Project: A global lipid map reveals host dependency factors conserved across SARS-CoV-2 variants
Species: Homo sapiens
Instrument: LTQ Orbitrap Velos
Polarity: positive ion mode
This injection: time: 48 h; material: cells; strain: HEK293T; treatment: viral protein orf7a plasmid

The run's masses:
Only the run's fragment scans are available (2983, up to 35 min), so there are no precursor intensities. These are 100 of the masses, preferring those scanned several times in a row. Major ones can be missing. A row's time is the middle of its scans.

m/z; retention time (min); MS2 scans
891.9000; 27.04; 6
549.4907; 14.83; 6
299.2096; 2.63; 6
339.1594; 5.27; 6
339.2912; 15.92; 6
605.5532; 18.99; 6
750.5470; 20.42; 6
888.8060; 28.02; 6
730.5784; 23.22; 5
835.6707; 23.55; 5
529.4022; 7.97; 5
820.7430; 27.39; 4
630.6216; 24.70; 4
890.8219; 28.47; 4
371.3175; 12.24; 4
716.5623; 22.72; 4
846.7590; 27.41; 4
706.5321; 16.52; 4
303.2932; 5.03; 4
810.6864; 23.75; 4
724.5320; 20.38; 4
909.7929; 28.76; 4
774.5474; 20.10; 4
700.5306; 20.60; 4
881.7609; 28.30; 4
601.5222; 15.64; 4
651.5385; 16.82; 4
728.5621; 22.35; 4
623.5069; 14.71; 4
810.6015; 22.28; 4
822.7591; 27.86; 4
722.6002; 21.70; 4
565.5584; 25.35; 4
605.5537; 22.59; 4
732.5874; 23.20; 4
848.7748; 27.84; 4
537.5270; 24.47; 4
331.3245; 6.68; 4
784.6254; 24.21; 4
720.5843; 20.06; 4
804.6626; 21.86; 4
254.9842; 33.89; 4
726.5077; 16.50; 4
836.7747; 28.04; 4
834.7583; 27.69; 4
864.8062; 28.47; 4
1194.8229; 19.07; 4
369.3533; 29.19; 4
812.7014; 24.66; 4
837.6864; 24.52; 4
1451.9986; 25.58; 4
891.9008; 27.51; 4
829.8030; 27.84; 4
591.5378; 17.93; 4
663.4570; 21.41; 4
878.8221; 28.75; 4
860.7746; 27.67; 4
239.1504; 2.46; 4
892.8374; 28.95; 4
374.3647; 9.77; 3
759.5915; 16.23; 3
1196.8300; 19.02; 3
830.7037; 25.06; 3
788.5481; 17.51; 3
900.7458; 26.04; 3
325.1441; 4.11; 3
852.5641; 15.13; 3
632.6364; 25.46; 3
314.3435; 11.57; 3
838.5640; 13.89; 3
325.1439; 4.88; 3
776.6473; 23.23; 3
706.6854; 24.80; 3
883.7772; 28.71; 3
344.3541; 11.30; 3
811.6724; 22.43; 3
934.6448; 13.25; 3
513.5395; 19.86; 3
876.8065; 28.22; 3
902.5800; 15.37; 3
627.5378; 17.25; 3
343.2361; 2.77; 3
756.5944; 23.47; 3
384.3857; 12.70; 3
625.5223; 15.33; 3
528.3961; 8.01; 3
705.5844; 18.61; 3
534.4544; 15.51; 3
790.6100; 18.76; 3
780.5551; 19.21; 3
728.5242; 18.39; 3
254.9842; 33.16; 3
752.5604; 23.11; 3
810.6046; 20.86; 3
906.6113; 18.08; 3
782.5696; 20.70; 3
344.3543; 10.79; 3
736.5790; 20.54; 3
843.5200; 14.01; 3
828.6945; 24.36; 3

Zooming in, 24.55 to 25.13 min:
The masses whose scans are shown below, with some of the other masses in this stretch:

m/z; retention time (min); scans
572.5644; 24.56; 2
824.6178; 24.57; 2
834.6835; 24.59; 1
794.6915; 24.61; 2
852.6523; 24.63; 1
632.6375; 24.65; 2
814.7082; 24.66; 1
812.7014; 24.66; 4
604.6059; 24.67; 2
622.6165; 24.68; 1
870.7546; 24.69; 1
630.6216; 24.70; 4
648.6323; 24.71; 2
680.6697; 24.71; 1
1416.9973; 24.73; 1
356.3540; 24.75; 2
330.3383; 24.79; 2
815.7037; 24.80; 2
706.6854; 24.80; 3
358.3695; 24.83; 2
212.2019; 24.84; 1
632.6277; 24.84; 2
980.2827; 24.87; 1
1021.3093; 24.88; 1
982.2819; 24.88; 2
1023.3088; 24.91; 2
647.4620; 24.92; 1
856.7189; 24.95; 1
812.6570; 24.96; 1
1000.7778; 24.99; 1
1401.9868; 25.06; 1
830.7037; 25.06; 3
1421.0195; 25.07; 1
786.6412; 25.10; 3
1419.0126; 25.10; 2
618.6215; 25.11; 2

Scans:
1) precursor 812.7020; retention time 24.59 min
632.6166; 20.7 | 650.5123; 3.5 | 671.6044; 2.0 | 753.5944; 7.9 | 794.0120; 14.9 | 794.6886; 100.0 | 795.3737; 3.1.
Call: Tentatively the lipid HexCer 42:1;O2 (C48H93NO8, [M+H]+).
Annotated peaks: 632.6166 C45H78N+ | 794.6886 C48H92NO7+ (loss of H2O)

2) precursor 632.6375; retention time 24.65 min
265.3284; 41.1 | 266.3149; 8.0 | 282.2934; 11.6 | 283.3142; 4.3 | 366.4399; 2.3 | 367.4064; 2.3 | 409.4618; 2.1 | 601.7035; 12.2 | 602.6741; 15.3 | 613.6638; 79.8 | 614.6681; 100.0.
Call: Likely inorganic or metal-containing ion.

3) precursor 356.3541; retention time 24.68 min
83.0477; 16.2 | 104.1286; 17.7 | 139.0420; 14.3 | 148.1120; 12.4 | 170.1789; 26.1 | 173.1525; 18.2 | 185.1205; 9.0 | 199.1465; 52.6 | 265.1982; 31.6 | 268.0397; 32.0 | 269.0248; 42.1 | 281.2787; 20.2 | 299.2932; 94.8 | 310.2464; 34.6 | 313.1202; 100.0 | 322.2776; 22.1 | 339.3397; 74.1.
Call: Tentative composition C22H46NO2+.

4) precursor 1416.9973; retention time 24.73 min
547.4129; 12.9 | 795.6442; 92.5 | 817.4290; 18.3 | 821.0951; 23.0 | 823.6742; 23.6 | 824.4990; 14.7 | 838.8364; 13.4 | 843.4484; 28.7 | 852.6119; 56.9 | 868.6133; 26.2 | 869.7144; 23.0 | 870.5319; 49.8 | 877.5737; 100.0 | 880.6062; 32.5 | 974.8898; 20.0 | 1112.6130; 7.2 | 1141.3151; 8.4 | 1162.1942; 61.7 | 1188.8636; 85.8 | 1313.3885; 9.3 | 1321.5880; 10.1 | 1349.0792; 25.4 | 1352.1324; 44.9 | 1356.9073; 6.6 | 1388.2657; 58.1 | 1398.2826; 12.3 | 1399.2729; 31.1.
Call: Tentative composition C77H144NO17P2+.

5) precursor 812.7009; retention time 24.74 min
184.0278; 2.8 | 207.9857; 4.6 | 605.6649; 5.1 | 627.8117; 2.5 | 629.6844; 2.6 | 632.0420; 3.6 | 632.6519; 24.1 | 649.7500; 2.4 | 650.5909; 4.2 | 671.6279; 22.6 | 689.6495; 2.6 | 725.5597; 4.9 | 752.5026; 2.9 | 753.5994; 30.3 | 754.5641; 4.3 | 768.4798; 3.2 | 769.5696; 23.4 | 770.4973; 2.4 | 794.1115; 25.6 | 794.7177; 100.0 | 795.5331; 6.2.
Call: The ion is C48H94NO8+. A better scan would help confirm this. Some main peaks are unassigned, so the spectrum may be mixed.

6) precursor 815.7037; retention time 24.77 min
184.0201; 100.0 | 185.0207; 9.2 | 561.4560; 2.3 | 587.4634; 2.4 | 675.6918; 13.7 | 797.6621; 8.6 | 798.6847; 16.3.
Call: Tentative composition C47H96N2O6P+. A better scan would help confirm this.

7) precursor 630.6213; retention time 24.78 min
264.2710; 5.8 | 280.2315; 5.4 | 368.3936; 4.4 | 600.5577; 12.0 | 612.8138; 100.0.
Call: Tentative composition C42H80NO2+. Some main peaks are unassigned, so the spectrum may be mixed.

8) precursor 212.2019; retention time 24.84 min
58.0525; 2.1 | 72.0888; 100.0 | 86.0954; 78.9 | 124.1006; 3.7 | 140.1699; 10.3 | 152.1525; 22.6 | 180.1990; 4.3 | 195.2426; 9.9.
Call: Tentative composition C13H26NO+. A better scan would help confirm this. Some main peaks are unassigned, so the spectrum may be mixed.

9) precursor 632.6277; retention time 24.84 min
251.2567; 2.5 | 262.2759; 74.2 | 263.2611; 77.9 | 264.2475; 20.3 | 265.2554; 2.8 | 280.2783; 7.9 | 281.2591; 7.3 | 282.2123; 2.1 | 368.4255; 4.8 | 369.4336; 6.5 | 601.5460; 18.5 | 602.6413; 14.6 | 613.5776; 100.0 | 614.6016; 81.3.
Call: Tentative composition C42H80NO2+. What was isolated is the M+2 isotope of that ion.

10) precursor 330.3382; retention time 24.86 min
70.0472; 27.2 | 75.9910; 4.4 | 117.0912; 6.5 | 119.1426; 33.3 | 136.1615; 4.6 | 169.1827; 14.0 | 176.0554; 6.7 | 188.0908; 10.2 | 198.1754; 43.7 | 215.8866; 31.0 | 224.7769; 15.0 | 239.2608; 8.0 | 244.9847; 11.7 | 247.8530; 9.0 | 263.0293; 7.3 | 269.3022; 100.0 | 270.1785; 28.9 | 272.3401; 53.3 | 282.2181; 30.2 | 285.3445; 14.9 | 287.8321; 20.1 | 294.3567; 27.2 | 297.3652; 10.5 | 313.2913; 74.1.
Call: The ion is C20H44NO2+. Some main peaks are unassigned, so the spectrum may be mixed.

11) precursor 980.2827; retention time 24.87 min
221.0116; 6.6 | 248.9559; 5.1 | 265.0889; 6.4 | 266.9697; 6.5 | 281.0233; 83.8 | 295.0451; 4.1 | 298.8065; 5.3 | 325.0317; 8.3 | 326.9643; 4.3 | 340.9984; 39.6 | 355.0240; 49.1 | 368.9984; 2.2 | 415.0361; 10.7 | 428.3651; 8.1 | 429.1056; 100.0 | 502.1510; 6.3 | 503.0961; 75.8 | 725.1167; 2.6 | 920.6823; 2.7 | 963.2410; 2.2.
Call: Likely siloxane background ion. A better scan would help confirm this.

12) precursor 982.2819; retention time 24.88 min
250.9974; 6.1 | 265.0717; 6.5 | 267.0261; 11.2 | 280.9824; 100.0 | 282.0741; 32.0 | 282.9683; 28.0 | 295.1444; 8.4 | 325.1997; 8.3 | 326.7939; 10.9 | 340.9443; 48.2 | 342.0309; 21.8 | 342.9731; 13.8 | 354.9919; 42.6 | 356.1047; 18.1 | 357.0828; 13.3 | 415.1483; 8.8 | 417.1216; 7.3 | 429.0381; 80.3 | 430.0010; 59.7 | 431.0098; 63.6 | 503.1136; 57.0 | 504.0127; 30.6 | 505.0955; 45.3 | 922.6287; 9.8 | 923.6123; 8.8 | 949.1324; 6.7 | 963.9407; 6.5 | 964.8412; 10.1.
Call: Likely siloxane background ion. A better scan would help confirm this.

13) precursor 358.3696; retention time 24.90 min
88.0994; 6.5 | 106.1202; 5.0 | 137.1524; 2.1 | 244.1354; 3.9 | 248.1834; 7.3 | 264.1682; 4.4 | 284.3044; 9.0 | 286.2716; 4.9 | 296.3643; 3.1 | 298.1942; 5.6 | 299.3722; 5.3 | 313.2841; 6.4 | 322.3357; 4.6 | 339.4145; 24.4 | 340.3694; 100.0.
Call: Tentative composition C22H48NO2+.

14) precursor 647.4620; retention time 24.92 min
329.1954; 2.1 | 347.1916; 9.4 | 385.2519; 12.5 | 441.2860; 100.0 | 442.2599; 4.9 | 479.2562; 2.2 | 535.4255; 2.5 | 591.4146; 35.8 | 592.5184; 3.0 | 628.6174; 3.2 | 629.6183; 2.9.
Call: The ion is C42H64O3P+. A better scan would help confirm this. Some main peaks are unassigned, so the spectrum may be mixed.

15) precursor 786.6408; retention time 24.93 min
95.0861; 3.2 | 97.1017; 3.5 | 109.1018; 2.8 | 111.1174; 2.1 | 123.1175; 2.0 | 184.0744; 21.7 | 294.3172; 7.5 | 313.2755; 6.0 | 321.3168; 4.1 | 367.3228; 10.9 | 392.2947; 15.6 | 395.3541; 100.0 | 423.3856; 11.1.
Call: Tentatively the lipid PE O-40:2 (C45H88NO7P, [M+H]+).
Annotated peaks: 184.0744 C5H15NO4P+ | 294.3172 C20H40N+ | 313.2755 C19H37O3+ | 321.3168 C22H41O+ | 367.3228 C23H43O3+ | 392.2947 C20H43NO4P+ | 395.3541 C25H47O3+ | 423.3856 C27H51O3+

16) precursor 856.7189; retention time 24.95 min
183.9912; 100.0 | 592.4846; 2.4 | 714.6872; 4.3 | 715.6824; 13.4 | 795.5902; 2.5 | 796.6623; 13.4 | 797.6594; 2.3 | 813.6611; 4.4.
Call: Tentative composition C50H99NO7P+. A better scan would help confirm this.

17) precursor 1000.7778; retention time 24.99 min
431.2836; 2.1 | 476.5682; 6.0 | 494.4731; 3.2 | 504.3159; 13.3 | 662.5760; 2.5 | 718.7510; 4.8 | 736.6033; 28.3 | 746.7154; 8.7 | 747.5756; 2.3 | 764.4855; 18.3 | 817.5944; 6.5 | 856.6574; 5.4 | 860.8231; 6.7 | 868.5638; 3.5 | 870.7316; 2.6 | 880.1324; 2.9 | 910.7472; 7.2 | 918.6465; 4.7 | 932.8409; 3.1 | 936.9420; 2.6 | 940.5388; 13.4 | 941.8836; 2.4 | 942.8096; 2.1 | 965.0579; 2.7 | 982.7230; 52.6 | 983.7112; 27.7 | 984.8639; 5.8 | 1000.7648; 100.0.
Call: Tentative composition C60H107NO8P+. A better scan would help confirm this.

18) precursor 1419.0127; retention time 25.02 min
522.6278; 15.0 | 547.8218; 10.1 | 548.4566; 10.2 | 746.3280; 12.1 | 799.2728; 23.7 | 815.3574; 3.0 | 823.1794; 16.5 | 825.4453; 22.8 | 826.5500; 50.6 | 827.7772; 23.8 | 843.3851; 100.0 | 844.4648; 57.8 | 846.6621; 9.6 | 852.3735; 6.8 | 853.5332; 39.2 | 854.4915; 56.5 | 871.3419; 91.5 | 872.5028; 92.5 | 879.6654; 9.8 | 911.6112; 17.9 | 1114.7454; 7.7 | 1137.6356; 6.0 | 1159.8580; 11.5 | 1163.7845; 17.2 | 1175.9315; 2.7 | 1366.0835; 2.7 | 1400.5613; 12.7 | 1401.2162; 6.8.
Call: Tentative composition C77H146NO17P2+. Some main peaks are unassigned, so the spectrum may be mixed.

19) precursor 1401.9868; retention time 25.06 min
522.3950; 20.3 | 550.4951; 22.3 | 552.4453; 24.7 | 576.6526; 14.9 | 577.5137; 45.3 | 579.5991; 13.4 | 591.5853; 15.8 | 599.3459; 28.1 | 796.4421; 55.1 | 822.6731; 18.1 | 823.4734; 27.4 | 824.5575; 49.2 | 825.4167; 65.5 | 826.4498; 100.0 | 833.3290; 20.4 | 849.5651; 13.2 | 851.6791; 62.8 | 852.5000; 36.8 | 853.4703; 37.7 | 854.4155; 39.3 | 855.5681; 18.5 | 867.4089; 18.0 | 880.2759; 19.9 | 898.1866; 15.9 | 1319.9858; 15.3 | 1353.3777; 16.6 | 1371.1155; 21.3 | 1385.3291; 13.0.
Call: Tentative composition C77H143O17P2+. This ion alone may not settle the call. Some main peaks are unassigned, so the spectrum may be mixed.

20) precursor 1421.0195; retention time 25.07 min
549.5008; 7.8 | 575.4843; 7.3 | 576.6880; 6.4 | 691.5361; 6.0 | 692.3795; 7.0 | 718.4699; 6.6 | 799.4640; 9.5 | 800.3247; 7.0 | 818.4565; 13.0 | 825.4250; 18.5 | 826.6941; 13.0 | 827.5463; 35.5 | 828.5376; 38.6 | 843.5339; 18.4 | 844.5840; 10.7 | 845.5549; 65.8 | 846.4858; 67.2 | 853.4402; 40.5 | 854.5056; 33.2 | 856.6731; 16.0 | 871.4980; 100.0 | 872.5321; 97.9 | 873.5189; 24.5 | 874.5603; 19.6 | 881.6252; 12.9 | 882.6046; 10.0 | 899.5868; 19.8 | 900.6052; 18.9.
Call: Tentative composition C77H146NO17P2+. What was isolated is the M+2 isotope of that ion.

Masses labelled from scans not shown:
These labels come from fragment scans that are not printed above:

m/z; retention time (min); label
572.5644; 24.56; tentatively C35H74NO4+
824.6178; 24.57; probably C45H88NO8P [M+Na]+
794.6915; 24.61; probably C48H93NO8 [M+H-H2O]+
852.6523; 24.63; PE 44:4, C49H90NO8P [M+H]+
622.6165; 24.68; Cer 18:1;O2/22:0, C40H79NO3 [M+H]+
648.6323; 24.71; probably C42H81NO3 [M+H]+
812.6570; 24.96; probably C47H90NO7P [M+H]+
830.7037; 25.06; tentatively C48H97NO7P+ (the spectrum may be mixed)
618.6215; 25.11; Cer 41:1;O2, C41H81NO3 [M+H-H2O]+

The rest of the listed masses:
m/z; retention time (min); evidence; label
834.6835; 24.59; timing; probably [M+Na]+ of the molecule that gives 812.7014 (tentatively HexCer 42:1;O2)
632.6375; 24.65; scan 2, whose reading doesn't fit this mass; no label
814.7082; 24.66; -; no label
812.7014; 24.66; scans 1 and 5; tentatively HexCer 42:1;O2, C48H93NO8 [M+H]+
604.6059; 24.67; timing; probably [M+H-H2O]+ of the molecule that gives 622.6165 (Cer 18:1;O2/22:0)
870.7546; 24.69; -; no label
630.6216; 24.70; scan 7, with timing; probably [M+H-H2O]+ of the molecule that gives 648.6323 (C42H81NO3)
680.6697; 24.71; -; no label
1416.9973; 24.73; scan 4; tentatively C77H144NO17P2+
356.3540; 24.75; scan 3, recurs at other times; tentatively C22H46NO2+ (perhaps background, or a peak's tail)
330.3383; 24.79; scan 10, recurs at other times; probably C20H44NO2+ (the spectrum may be mixed) (perhaps background, or a peak's tail)
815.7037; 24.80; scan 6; tentatively C47H96N2O6P+
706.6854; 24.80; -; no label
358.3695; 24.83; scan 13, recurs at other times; tentatively C22H48NO2+ (perhaps background, or a peak's tail)
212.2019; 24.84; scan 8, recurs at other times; tentatively C13H26NO+ (the spectrum may be mixed) (perhaps background, or a peak's tail)
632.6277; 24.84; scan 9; perhaps an isotope peak of C42H80NO2+
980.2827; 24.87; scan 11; probably a siloxane background ion
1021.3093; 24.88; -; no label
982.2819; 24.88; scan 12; probably a siloxane background ion
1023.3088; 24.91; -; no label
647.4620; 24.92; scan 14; probably C42H64O3P+ (the spectrum may be mixed)
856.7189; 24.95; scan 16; tentatively C50H99NO7P+
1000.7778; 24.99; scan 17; tentatively C60H107NO8P+
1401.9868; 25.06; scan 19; tentatively C77H143O17P2+ (the spectrum may be mixed)
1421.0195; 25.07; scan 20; perhaps an isotope peak of C77H146NO17P2+
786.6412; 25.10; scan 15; tentatively PE O-40:2, C45H88NO7P [M+H]+
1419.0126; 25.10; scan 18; tentatively C77H146NO17P2+ (the spectrum may be mixed)

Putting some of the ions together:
- At 24.66 min, 2 masses probably come from one molecule, tentatively HexCer 42:1;O2 (C48H93NO8): 812.7014 [M+H]+ and 834.6835 [M+Na]+.
- At 24.68 min, 2 masses probably come from one molecule, Cer 18:1;O2/22:0 (C40H79NO3): 622.6165 [M+H]+ and 604.6059 [M+H-H2O]+.
- At 24.71 min, 2 masses probably come from one molecule, C42H81NO3: 648.6323 [M+H]+ and 630.6216 [M+H-H2O]+.